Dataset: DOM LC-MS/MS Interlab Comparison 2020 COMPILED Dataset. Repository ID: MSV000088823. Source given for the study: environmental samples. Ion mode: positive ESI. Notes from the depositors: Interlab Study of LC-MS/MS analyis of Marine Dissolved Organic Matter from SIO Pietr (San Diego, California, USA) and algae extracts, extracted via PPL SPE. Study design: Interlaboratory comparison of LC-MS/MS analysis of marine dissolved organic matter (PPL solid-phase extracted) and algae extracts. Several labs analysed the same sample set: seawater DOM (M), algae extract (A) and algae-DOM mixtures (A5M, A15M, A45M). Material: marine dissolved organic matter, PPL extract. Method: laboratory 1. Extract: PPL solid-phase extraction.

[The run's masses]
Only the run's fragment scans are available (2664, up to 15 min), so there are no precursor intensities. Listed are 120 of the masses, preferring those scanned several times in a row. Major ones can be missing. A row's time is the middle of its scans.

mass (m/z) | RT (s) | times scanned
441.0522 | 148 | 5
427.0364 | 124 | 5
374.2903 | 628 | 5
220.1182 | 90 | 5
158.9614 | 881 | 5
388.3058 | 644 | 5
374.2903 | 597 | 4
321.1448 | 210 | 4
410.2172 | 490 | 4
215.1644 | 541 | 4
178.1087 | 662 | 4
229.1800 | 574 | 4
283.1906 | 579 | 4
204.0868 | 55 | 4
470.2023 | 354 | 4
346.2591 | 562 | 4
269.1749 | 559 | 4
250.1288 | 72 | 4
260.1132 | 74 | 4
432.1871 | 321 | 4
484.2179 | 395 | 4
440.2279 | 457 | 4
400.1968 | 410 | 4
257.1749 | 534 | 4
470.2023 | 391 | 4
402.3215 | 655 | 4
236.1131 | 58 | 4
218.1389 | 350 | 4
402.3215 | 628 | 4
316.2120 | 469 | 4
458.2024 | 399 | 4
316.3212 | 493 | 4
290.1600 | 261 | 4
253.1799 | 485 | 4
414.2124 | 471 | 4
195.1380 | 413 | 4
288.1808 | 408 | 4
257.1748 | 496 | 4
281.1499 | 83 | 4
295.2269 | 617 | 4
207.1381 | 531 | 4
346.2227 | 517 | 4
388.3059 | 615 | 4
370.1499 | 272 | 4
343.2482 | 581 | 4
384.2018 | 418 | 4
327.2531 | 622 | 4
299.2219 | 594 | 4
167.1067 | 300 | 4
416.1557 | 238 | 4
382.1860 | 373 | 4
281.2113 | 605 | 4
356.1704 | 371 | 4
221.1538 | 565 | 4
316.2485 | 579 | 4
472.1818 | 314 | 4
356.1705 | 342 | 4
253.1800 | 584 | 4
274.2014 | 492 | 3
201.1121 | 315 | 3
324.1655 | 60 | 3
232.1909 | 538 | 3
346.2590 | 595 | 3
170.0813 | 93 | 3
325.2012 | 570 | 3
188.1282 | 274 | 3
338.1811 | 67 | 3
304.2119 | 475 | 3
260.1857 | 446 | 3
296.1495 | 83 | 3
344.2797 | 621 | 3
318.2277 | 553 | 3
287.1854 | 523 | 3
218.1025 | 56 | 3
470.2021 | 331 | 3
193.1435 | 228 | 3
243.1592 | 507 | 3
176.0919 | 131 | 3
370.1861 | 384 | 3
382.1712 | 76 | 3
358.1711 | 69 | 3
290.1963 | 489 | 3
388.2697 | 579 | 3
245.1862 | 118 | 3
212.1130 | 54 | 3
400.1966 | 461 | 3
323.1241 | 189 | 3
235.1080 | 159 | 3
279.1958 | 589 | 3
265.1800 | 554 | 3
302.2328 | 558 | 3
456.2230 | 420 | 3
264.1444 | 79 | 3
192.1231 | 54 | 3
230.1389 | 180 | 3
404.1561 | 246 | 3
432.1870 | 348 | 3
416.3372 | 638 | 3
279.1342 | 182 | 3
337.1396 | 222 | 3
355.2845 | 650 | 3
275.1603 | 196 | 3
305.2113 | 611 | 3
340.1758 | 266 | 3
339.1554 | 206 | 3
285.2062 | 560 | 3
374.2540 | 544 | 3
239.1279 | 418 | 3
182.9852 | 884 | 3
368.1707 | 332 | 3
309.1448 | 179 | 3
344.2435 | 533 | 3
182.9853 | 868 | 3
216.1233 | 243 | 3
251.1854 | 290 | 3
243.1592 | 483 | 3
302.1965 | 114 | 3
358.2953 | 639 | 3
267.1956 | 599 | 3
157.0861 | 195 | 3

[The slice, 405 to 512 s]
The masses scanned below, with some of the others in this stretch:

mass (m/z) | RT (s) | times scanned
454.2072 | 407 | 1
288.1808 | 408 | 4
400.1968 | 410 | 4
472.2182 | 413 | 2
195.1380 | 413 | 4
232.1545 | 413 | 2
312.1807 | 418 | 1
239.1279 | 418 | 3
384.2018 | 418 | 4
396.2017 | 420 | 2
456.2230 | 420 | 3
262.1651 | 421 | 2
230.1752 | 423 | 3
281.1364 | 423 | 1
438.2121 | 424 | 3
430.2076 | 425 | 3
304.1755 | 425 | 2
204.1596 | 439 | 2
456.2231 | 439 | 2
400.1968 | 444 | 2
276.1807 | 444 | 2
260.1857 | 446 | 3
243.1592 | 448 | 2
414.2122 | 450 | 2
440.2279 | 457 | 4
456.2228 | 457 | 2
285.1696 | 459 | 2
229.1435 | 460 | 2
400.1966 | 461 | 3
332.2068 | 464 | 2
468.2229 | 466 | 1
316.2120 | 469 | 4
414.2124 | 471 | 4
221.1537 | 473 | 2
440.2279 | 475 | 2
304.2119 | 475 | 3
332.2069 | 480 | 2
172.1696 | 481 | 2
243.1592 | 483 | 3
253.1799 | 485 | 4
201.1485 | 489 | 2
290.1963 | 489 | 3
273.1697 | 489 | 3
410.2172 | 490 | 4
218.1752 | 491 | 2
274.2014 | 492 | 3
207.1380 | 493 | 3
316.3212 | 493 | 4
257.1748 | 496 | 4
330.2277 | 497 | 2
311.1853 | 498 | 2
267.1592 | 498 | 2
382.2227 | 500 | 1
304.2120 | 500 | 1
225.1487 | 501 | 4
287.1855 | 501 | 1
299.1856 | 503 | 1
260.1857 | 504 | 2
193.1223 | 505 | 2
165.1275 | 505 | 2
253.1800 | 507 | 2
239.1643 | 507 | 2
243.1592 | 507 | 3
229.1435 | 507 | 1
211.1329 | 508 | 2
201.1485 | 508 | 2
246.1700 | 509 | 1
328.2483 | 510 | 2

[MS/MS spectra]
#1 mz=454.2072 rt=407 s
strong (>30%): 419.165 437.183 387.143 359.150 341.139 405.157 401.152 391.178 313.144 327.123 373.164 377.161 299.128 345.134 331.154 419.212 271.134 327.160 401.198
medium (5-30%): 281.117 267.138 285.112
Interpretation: Likely formula C22H28O9 ([M+NH4]+, ion C22H32NO9+). (p = 0.96).
Assigned peaks: 377.161 C20H25O7+ loss of C2H7NO2 | 373.164 C21H25O6+ | 359.150 C20H23O6+ | 345.134 C19H21O6+ | 341.139 C20H21O5+ | 331.154 C19H23O5+ | 327.160 C20H23O4+ | 327.123 C19H19O5+ | 313.144 C19H21O4+ | 271.134 C17H19O3+

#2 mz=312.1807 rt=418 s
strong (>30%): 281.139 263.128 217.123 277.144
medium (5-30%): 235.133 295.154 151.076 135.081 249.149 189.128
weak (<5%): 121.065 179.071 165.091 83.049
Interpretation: Likely formula C16H22O5 ([M+NH4]+, ion C16H26NO5+). (p = 1.00). Class: Prenol lipids.
Assigned peaks: 295.154 C16H23O5+ loss of NH3 | 281.139 C15H21O5+ loss of CH5N | 277.144 C16H21O4+ loss of H2O + NH3 | 263.128 C15H19O4+ | 249.149 C15H21O3+ loss of CH5NO2 | 235.133 C14H19O3+ loss of C2H7NO2 | 217.123 C14H17O2+ | 189.128 C13H17O+ | 179.071 C10H11O3+ | 151.076 C9H11O2+ | 135.081 C9H11O+ | 121.065 C8H9O+

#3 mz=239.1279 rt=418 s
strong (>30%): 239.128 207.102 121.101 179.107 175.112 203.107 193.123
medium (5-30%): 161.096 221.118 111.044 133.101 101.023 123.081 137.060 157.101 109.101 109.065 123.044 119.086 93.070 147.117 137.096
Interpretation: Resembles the [M+H-H2O]+ spectrum of artemisinin (CC1CCC2C(C)C(=O)OC3OC4(C)CCC1C32OO4, m/z 265.1434); the precursor differs by -C2H2. Ion formula C13H19O4+. The formula is firmer than the structure.
Assigned peaks: 239.128 C13H19O4+ (precursor) | 221.118 C13H17O3+ loss of H2O | 207.102 C12H15O3+ loss of CH4O | 203.107 C13H15O2+ loss of 2 H2O | 193.123 C12H17O2+ loss of CH2O2 | 179.107 C11H15O2+ loss of C2H4O2 | 175.112 C12H15O+ loss of CH2O2 + H2O | 161.096 C11H13O+ loss of C2H6O3 | 157.101 C12H13+ | 147.117 C11H15+ loss of C2H4O4 | 137.096 C9H13O+ | 133.101 C10H13+ | 123.081 C8H11O+ | 121.101 C9H13+ | 119.086 C9H11+ | 109.065 C7H9O+ | 93.070 C7H9+

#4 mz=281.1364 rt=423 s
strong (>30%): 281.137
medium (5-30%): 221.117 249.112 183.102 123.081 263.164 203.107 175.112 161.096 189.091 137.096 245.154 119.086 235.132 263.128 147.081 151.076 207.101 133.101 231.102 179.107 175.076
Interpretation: Composition C13H22NaO5+; not identified further. Another ion of the same compound would help confirm this. (p = 0.95).
Assigned peaks: 281.137 C13H22NaO5+ (precursor) | 221.117 C13H17O3+ | 207.101 C12H15O3+ | 203.107 C13H15O2+ | 189.091 C12H13O2+ | 183.102 C10H15O3+ loss of C3H7NaO2 | 179.107 C11H15O2+ | 175.112 C12H15O+ | 175.076 C11H11O2+ | 161.096 C11H13O+ | 151.076 C9H11O2+ | 147.081 C10H11O+ | 137.096 C9H13O+ | 133.101 C10H13+ | 123.081 C8H11O+ | 119.086 C9H11+

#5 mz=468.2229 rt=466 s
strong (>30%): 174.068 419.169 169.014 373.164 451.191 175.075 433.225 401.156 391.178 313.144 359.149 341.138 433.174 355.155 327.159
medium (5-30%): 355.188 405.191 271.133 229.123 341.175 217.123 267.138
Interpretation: Ion formula probably C23H34NO9+. (p = 0.81).
Assigned peaks: 405.191 C22H29O7+ loss of CH5NO2 | 373.164 C21H25O6+ | 359.149 C20H23O6+ | 355.155 C21H23O5+ | 341.175 C21H25O4+ | 327.159 C20H23O4+ | 271.133 C17H19O3+ | 229.123 C15H17O2+ | 217.123 C14H17O2+ | 175.075 C11H11O2+ | 174.068 C11H10O2+• | 169.014 C7H5O5+

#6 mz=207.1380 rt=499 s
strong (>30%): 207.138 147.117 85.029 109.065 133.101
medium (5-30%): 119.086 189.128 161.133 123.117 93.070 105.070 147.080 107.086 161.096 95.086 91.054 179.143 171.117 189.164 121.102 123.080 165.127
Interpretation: Composition C13H19O2+; not identified further. (p = 1.00).
Assigned peaks: 207.138 C13H19O2+ (precursor) | 189.128 C13H17O+ loss of H2O | 179.143 C12H19O+ loss of CO | 171.117 C13H15+ loss of 2 H2O | 165.127 C11H17O+ loss of C2H2O | 161.133 C12H17+ loss of CH2O2 | 161.096 C11H13O+ loss of C2H6O | 147.117 C11H15+ loss of C2H4O2 | 147.080 C10H11O+ loss of C3H8O | 133.101 C10H13+ loss of C3H6O2 | 123.117 C9H15+ loss of C4H4O2 | 123.080 C8H11O+ loss of C5H8O | 121.102 C9H13+ loss of C4H6O2 | 119.086 C9H11+ loss of C4H8O2 | 109.065 C7H9O+ loss of C6H10O | 107.086 C8H11+ | 105.070 C8H9+ | 95.086 C7H11+ | 93.070 C7H9+ | 91.054 C7H7+ | 85.029 C4H5O2+

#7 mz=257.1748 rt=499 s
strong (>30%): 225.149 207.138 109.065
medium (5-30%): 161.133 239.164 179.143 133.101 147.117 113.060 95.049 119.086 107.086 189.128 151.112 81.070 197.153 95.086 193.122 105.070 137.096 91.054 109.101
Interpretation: Likely formula C14H24O4 ([M+H]+, ion C14H25O4+). (p = 0.97).
Assigned peaks: 239.164 C14H23O3+ loss of H2O | 225.149 C13H21O3+ loss of CH4O | 207.138 C13H19O2+ | 197.153 C12H21O2+ loss of C2H4O2 | 193.122 C12H17O2+ | 189.128 C13H17O+ | 179.143 C12H19O+ loss of C2H6O3 | 161.133 C12H17+ | 151.112 C10H15O+ | 147.117 C11H15+ | 137.096 C9H13O+ | 133.101 C10H13+ | 119.086 C9H11+ | 113.060 C6H9O2+ | 109.101 C8H13+ | 109.065 C7H9O+ | 107.086 C8H11+ | 105.070 C8H9+ | 95.086 C7H11+ | 95.049 C6H7O+ | 91.054 C7H7+ | 81.070 C6H9+

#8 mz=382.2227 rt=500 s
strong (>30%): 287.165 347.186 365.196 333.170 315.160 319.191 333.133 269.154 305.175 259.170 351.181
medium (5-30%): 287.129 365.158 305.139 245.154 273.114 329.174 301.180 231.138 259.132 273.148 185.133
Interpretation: Likely formula C20H28O6 ([M+NH4]+, ion C20H32NO6+). (p = 0.97).
Assigned peaks: 365.196 C20H29O6+ loss of NH3 | 351.181 C19H27O6+ loss of CH5N | 347.186 C20H27O5+ loss of H2O + NH3 | 333.170 C19H25O5+ | 329.174 C20H25O4+ loss of 2 H2O + NH3 | 319.191 C19H27O4+ loss of CH5NO2 | 315.160 C19H23O4+ | 305.175 C18H25O4+ loss of C2H7NO2 | 305.139 C17H21O5+ | 301.180 C19H25O3+ | 287.165 C18H23O3+ | 287.129 C17H19O4+ | 269.154 C18H21O2+ | 259.170 C17H23O2+ | 245.154 C16H21O2+ | 231.138 C15H19O2+ | 185.133 C14H17+

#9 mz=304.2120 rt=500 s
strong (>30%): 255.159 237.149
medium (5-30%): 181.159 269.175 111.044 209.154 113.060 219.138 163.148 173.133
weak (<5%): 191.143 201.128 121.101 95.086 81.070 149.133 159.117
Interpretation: Composition C15H30NO5+; not identified further. (p = 1.00).
Assigned peaks: 269.175 C15H25O4+ loss of H2O + NH3 | 255.159 C14H23O4+ | 237.149 C14H21O3+ | 219.138 C14H19O2+ | 209.154 C13H21O2+ | 201.128 C14H17O+ | 191.143 C13H19O+ | 181.159 C12H21O+ | 173.133 C13H17+ | 163.148 C12H19+ | 121.101 C9H13+ | 113.060 C6H9O2+ | 111.044 C6H7O2+ | 95.086 C7H11+ | 81.070 C6H9+

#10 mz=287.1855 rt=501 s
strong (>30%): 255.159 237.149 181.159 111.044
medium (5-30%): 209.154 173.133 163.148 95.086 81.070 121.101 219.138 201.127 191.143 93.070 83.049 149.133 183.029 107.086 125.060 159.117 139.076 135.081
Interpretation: Likely formula C15H26O5 ([M+H]+, ion C15H27O5+). (p = 0.98).
Ranked candidates for C15H26O5 [M+H]+: COC(=O)CCC(=O)CCCCCCCCCC(=O)O (in silico) 0.06 | 4-oxopentadecanedioic acid, O=C(O)CCCCCCCCCCC(=O)CCC(=O)O 0.04 | something else 0.90
Assigned peaks: 255.159 C14H23O4+ loss of CH4O | 237.149 C14H21O3+ | 219.138 C14H19O2+ | 209.154 C13H21O2+ loss of C2H6O3 | 201.127 C14H17O+ | 191.143 C13H19O+ | 181.159 C12H21O+ | 173.133 C13H17+ | 163.148 C12H19+ | 159.117 C12H15+ | 149.133 C11H17+ | 139.076 C8H11O2+ | 135.081 C9H11O+ | 125.060 C7H9O2+ | 121.101 C9H13+ | 111.044 C6H7O2+ | 107.086 C8H11+ | 95.086 C7H11+ | 93.070 C7H9+ | 83.049 C5H7O+ | 81.070 C6H9+

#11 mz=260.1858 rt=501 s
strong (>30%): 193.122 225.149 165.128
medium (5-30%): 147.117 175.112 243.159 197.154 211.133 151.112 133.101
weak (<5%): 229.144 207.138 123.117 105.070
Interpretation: Composition C13H26NO4+; not identified further. (p = 1.00).
Assigned peaks: 243.159 C13H23O4+ loss of NH3 | 229.144 C12H21O4+ loss of CH5N | 225.149 C13H21O3+ loss of H2O + NH3 | 211.133 C12H19O3+ | 207.138 C13H19O2+ loss of 2 H2O + NH3 | 197.154 C12H21O2+ loss of CH5NO2 | 193.122 C12H17O2+ | 175.112 C12H15O+ | 165.128 C11H17O+ | 151.112 C10H15O+ | 147.117 C11H15+ | 133.101 C10H13+

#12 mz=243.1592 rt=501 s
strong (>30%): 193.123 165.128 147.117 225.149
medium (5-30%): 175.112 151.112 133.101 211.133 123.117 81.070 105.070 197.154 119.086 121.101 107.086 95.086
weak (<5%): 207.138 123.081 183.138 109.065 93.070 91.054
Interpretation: Composition C13H23O4+; not identified further. (p = 1.00).
Assigned peaks: 225.149 C13H21O3+ loss of H2O | 211.133 C12H19O3+ loss of CH4O | 207.138 C13H19O2+ loss of 2 H2O | 197.154 C12H21O2+ loss of CH2O2 | 193.123 C12H17O2+ | 183.138 C11H19O2+ loss of C2H4O2 | 175.112 C12H15O+ | 165.128 C11H17O+ loss of C2H6O3 | 151.112 C10H15O+ loss of C3H8O3 | 147.117 C11H15+ | 133.101 C10H13+ | 123.117 C9H15+ | 123.081 C8H11O+ | 121.101 C9H13+ | 119.086 C9H11+ | 109.065 C7H9O+ | 107.086 C8H11+ | 105.070 C8H9+ | 95.086 C7H11+ | 81.070 C6H9+

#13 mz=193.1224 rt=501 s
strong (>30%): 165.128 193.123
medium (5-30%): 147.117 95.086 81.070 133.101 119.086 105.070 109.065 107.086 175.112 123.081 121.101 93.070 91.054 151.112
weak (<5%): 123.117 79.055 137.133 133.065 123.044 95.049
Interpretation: Composition C12H17O2+; not identified further. (p = 1.00).
Assigned peaks: 193.123 C12H17O2+ (precursor) | 175.112 C12H15O+ loss of H2O | 165.128 C11H17O+ loss of CO | 151.112 C10H15O+ loss of C2H2O | 147.117 C11H15+ loss of CH2O2 | 133.101 C10H13+ loss of C2H4O2 | 123.117 C9H15+ loss of C3H2O2 | 123.081 C8H11O+ loss of C4H6O | 121.101 C9H13+ loss of C3H4O2 | 119.086 C9H11+ loss of C3H6O2 | 109.065 C7H9O+ loss of C5H8O | 107.086 C8H11+ loss of C4H6O2 | 105.070 C8H9+ loss of C4H8O2 | 95.086 C7H11+ loss of C5H6O2 | 93.070 C7H9+ | 91.054 C7H7+ | 81.070 C6H9+

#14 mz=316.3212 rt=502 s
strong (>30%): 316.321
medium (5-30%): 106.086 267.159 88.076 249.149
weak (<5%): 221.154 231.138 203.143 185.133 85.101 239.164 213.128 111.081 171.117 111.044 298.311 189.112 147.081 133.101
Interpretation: Composition C19H42NO2+; not identified further. (p = 0.91).
Assigned peaks: 316.321 C19H42NO2+ (precursor) | 298.311 C19H40NO+ loss of H2O | 111.081 C7H11O+ | 85.101 C6H13+

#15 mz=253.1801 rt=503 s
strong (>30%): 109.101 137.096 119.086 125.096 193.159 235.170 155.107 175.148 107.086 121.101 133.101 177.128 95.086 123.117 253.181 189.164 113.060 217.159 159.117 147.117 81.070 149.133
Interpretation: Composition C15H25O3+; not identified further. (p = 1.00).
Assigned peaks: 253.181 C15H25O3+ (precursor) | 235.170 C15H23O2+ loss of H2O | 217.159 C15H21O+ loss of 2 H2O | 193.159 C13H21O+ loss of C2H4O2 | 189.164 C14H21+ loss of CH2O2 + H2O | 177.128 C12H17O+ loss of C3H8O2 | 175.148 C13H19+ loss of C2H6O3 | 159.117 C12H15+ | 155.107 C9H15O2+ loss of C6H10O | 149.133 C11H17+ | 147.117 C11H15+ | 137.096 C9H13O+ | 133.101 C10H13+ | 125.096 C8H13O+ | 123.117 C9H15+ | 121.101 C9H13+ | 119.086 C9H11+ | 113.060 C6H9O2+ | 109.101 C8H13+ | 107.086 C8H11+ | 95.086 C7H11+ | 81.070 C6H9+

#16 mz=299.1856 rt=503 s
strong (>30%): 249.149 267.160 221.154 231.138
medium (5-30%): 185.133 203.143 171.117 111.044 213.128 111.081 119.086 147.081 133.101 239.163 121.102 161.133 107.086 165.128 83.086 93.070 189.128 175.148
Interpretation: Likely formula C16H26O5 ([M+H]+, ion C16H27O5+). (p = 0.92).
Assigned peaks: 267.160 C15H23O4+ loss of CH4O | 249.149 C15H21O3+ | 231.138 C15H19O2+ | 221.154 C14H21O2+ loss of C2H6O3 | 213.128 C15H17O+ | 203.143 C14H19O+ | 189.128 C13H17O+ | 185.133 C14H17+ | 175.148 C13H19+ | 171.117 C13H15+ | 165.128 C11H17O+ | 161.133 C12H17+ | 147.081 C10H11O+ | 133.101 C10H13+ | 121.102 C9H13+ | 119.086 C9H11+ | 111.081 C7H11O+ | 111.044 C6H7O2+ | 107.086 C8H11+ | 93.070 C7H9+ | 83.086 C6H11+

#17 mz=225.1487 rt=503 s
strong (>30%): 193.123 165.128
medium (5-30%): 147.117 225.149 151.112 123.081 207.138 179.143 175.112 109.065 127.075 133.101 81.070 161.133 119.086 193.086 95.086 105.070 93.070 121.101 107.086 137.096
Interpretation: Composition C13H21O3+; not identified further. (p = 1.00).
Assigned peaks: 225.149 C13H21O3+ (precursor) | 207.138 C13H19O2+ loss of H2O | 193.123 C12H17O2+ loss of CH4O | 179.143 C12H19O+ loss of CH2O2 | 175.112 C12H15O+ | 165.128 C11H17O+ loss of C2H4O2 | 161.133 C12H17+ loss of CH2O2 + H2O | 151.112 C10H15O+ loss of C3H6O2 | 147.117 C11H15+ loss of C2H6O3 | 137.096 C9H13O+ loss of C4H8O2 | 133.101 C10H13+ loss of C3H8O3 | 127.075 C7H11O2+ loss of C6H10O | 123.081 C8H11O+ | 121.101 C9H13+ | 119.086 C9H11+ | 109.065 C7H9O+ | 107.086 C8H11+ | 105.070 C8H9+ | 95.086 C7H11+ | 93.070 C7H9+ | 81.070 C6H9+

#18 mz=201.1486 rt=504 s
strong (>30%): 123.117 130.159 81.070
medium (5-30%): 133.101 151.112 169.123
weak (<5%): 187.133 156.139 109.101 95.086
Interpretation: Likely formula C11H20O3 ([M+H]+, ion C11H21O3+). (p = 0.92).
Assigned peaks: 187.133 C10H19O3+ loss of CH2 | 169.123 C10H17O2+ loss of CH4O | 151.112 C10H15O+ | 133.101 C10H13+ | 123.117 C9H15+ loss of C2H6O3 | 109.101 C8H13+ loss of C3H8O3 | 81.070 C6H9+

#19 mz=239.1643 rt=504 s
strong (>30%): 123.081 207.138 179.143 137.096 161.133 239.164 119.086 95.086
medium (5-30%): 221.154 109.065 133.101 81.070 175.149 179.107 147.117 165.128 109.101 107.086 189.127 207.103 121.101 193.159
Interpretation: Level 3: related to the [M+H]+ ion of Methyl jasmonate, CCC=CCC1C(=O)CCC1CC(=O)OC, with +CH2 (+14.0157 Da). So [M+H]+ of C14H22O3. Treat the relationship as a lead only.
Assigned peaks: 239.164 C14H23O3+ (precursor) | 221.154 C14H21O2+ loss of H2O | 207.138 C13H19O2+ loss of CH4O | 189.127 C13H17O+ | 179.143 C12H19O+ loss of C2H4O2 | 179.107 C11H15O2+ loss of C3H8O | 175.149 C13H19+ loss of CH2O2 + H2O | 165.128 C11H17O+ loss of C3H6O2 | 161.133 C12H17+ loss of C2H6O3 | 147.117 C11H15+ loss of C3H8O3 | 137.096 C9H13O+ | 133.101 C10H13+ | 123.081 C8H11O+ | 121.101 C9H13+ | 119.086 C9H11+ | 109.101 C8H13+ | 109.065 C7H9O+ | 107.086 C8H11+ | 95.086 C7H11+ | 81.070 C6H9+

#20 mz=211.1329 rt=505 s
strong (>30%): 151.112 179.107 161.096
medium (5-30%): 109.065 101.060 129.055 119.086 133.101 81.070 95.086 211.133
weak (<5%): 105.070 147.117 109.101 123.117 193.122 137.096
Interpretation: Level 3: related to the [M+H]+ ion of Methyl jasmonate, CCC=CCC1C(=O)CCC1CC(=O)OC, with -CH2 (-14.0157 Da). So [M+H]+ of C12H18O3. The link is tentative.
Assigned peaks: 211.133 C12H19O3+ (precursor) | 193.122 C12H17O2+ loss of H2O | 179.107 C11H15O2+ loss of CH4O | 161.096 C11H13O+ | 151.112 C10H15O+ loss of C2H4O2 | 147.117 C11H15+ loss of CH2O2 + H2O | 137.096 C9H13O+ loss of C3H6O2 | 133.101 C10H13+ loss of C2H6O3 | 123.117 C9H15+ loss of C3H4O3 | 119.086 C9H11+ loss of C3H8O3 | 109.101 C8H13+ | 109.065 C7H9O+ | 105.070 C8H9+ | 95.086 C7H11+ | 81.070 C6H9+

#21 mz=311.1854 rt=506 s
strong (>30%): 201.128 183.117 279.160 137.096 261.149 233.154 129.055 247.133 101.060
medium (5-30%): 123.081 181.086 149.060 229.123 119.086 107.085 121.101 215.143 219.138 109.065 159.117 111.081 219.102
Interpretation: Composition C17H27O5+; not identified further. (p = 0.99).
Assigned peaks: 279.160 C16H23O4+ loss of CH4O | 261.149 C16H21O3+ | 247.133 C15H19O3+ | 233.154 C15H21O2+ loss of C2H6O3 | 229.123 C15H17O2+ | 219.138 C14H19O2+ loss of C3H8O3 | 215.143 C15H19O+ | 201.128 C14H17O+ | 183.117 C14H15+ | 181.086 C10H13O3+ | 159.117 C12H15+ | 149.060 C9H9O2+ | 137.096 C9H13O+ | 129.055 C6H9O3+ | 123.081 C8H11O+ | 121.101 C9H13+ | 119.086 C9H11+ | 111.081 C7H11O+ | 109.065 C7H9O+ | 107.085 C8H11+ | 101.060 C5H9O2+

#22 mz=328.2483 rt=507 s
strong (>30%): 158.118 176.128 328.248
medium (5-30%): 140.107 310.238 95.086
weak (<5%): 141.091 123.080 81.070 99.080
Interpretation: Level 2: C18H33NO4 | [M+H]+ | CC(C)CC1NC(=O)CCCCCCCC(C)OC(=O)CC1O.
Assigned peaks: 328.248 C18H34NO4+ (precursor) | 310.238 C18H32NO3+ loss of H2O | 176.128 C8H18NO3+ | 158.118 C8H16NO2+ | 140.107 C8H14NO+ | 123.080 C8H11O+

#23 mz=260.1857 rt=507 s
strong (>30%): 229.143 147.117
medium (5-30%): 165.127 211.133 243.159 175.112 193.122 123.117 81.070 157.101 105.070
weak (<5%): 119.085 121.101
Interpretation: Composition C13H26NO4+; not identified further. (p = 1.00).
Assigned peaks: 243.159 C13H23O4+ loss of NH3 | 229.143 C12H21O4+ loss of CH5N | 211.133 C12H19O3+ | 193.122 C12H17O2+ | 175.112 C12H15O+ | 165.127 C11H17O+ | 157.101 C12H13+ | 147.117 C11H15+ | 123.117 C9H15+ | 119.085 C9H11+ | 105.070 C8H9+ | 81.070 C6H9+

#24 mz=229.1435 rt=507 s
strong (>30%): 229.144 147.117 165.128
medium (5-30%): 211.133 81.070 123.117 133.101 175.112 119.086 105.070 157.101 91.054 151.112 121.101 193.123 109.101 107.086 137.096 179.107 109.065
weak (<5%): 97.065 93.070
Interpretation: Tentative: FA 12:2;O2 (C12H20O4, [M+H]+). The places of the oxygens and of any double bond are not determined.
Assigned peaks: 229.144 C12H21O4+ (precursor) | 193.123 C12H17O2+ loss of 2 H2O | 175.112 C12H15O+ loss of 3 H2O | 165.128 C11H17O+ loss of CH2O2 + H2O | 157.101 C12H13+ | 147.117 C11H15+ | 133.101 C10H13+ | 123.117 C9H15+ | 121.101 C9H13+ | 119.086 C9H11+ | 109.101 C8H13+ | 109.065 C7H9O+ | 107.086 C8H11+ | 105.070 C8H9+ | 97.065 C6H9O+ | 93.070 C7H9+ | 91.054 C7H7+ | 81.070 C6H9+

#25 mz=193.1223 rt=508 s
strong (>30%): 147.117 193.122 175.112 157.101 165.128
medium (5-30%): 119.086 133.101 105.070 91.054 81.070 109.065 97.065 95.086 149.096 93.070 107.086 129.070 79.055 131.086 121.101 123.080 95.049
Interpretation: Elutes with scan 24, and together they fit one molecule, C12H20O4, as [M+H]+ there and [M+H-2H2O]+ here. The ion is then C12H17O2+.
Assigned peaks: 193.122 C12H17O2+ (precursor) | 175.112 C12H15O+ loss of H2O | 165.128 C11H17O+ loss of CO | 157.101 C12H13+ loss of 2 H2O | 149.096 C10H13O+ loss of C2H4O | 147.117 C11H15+ loss of CH2O2 | 133.101 C10H13+ loss of C2H4O2 | 131.086 C10H11+ loss of C2H6O2 | 129.070 C10H9+ | 123.080 C8H11O+ loss of C4H6O | 121.101 C9H13+ loss of C3H4O2 | 119.086 C9H11+ loss of C3H6O2 | 109.065 C7H9O+ loss of C5H8O | 107.086 C8H11+ loss of C4H6O2 | 105.070 C8H9+ loss of C4H8O2 | 97.065 C6H9O+ loss of C6H8O | 95.086 C7H11+ loss of C5H6O2 | 95.049 C6H7O+ loss of C6H10O | 93.070 C7H9+ | 91.054 C7H7+ | 81.070 C6H9+ | 79.055 C6H7+

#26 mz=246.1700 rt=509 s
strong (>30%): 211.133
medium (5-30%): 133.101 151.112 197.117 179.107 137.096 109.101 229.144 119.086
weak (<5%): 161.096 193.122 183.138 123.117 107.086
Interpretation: Likely formula C12H20O4 ([M+NH4]+, ion C12H24NO4+). (p = 0.99).
Assigned peaks: 229.144 C12H21O4+ loss of NH3 | 211.133 C12H19O3+ loss of H2O + NH3 | 197.117 C11H17O3+ | 193.122 C12H17O2+ loss of 2 H2O + NH3 | 179.107 C11H15O2+ | 161.096 C11H13O+ | 151.112 C10H15O+ | 137.096 C9H13O+ | 133.101 C10H13+ | 119.086 C9H11+ | 109.101 C8H13+

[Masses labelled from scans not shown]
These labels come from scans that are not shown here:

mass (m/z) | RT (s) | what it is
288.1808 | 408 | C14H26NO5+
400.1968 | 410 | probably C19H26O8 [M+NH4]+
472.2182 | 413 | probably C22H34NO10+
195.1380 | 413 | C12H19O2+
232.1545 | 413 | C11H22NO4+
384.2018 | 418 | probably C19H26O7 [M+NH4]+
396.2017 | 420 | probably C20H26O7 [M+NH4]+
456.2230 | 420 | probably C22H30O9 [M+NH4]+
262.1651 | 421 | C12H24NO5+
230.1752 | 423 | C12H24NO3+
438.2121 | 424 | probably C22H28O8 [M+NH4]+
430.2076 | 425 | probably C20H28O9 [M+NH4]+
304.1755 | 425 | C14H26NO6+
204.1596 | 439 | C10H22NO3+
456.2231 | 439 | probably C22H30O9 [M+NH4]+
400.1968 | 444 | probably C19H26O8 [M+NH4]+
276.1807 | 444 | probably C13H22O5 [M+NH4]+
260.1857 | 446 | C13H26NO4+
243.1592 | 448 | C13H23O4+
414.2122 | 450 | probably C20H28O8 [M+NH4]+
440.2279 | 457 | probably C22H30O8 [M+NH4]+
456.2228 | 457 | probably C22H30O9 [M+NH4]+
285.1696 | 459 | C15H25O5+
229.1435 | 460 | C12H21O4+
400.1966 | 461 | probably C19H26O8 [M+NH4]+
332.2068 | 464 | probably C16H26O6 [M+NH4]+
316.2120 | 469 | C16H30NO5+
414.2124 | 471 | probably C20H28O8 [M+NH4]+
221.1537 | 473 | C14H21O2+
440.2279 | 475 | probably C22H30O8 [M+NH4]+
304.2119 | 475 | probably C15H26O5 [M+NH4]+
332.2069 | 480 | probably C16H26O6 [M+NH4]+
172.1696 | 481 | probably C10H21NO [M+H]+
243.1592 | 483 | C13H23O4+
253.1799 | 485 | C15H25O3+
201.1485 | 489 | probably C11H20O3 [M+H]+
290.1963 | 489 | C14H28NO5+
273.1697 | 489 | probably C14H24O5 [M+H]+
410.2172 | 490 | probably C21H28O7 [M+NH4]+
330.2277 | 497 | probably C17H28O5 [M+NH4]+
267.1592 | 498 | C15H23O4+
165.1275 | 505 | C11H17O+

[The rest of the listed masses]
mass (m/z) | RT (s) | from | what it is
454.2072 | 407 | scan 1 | probably C22H28O9 [M+NH4]+
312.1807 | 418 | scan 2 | probably C16H22O5 [M+NH4]+
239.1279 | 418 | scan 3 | C13H19O4+
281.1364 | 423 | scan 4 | probably C13H22NaO5+
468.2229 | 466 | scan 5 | tentatively C23H34NO9+
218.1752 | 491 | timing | probably [M+NH4]+ of the molecule that gives 201.1485 (C11H20O3)
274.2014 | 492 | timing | probably [M+NH4]+ of the molecule that gives 257.1748 (C14H24O4)
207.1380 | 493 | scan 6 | C13H19O2+
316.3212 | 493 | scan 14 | C19H42NO2+
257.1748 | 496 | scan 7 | probably C14H24O4 [M+H]+
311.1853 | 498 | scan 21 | C17H27O5+
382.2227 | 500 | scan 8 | probably C20H28O6 [M+NH4]+
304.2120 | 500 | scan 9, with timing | probably [M+NH4]+ of the molecule that gives 287.1855 (C15H26O5)
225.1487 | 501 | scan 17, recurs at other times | C13H21O3+ (perhaps background, or a peak's tail)
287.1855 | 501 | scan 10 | probably C15H26O5 [M+H]+
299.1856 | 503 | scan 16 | probably C16H26O5 [M+H]+
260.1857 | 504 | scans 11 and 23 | C13H26NO4+
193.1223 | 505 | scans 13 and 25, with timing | probably [M+H-2H2O]+ of the molecule that gives 229.1435 (tentatively FA 12:2;O2 or an isomer)
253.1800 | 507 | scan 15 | C15H25O3+
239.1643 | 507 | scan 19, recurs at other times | probably C14H22O3 [M+H]+ (perhaps background, or a peak's tail)
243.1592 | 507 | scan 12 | C13H23O4+
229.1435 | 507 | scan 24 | tentatively FA 12:2;O2 or an isomer, C12H20O4 [M+H]+
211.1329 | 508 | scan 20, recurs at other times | probably C12H18O3 [M+H]+ (perhaps background, or a peak's tail)
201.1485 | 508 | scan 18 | probably C11H20O3 [M+H]+
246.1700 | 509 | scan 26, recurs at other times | probably C12H20O4 [M+NH4]+ (perhaps background, or a peak's tail)
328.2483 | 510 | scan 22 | putatively CC(C)CC1NC(=O)CCCCCCCC(C)OC(=O)CC1O, C18H33NO4 [M+H]+

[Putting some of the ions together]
- At 489 s, 2 masses probably come from one molecule, C11H20O3: 201.1485 [M+H]+ and 218.1752 [M+NH4]+.
- At 496 s, 2 masses probably come from one molecule, C14H24O4: 257.1748 [M+H]+ and 274.2014 [M+NH4]+.
- At 501 s, 2 masses probably come from one molecule, C15H26O5: 287.1855 [M+H]+ and 304.2120 [M+NH4]+.
- At 507 s, 2 masses probably come from one molecule, tentatively FA 12:2;O2 or an isomer (C12H20O4): 229.1435 [M+H]+ and 193.1223 [M+H-2H2O]+.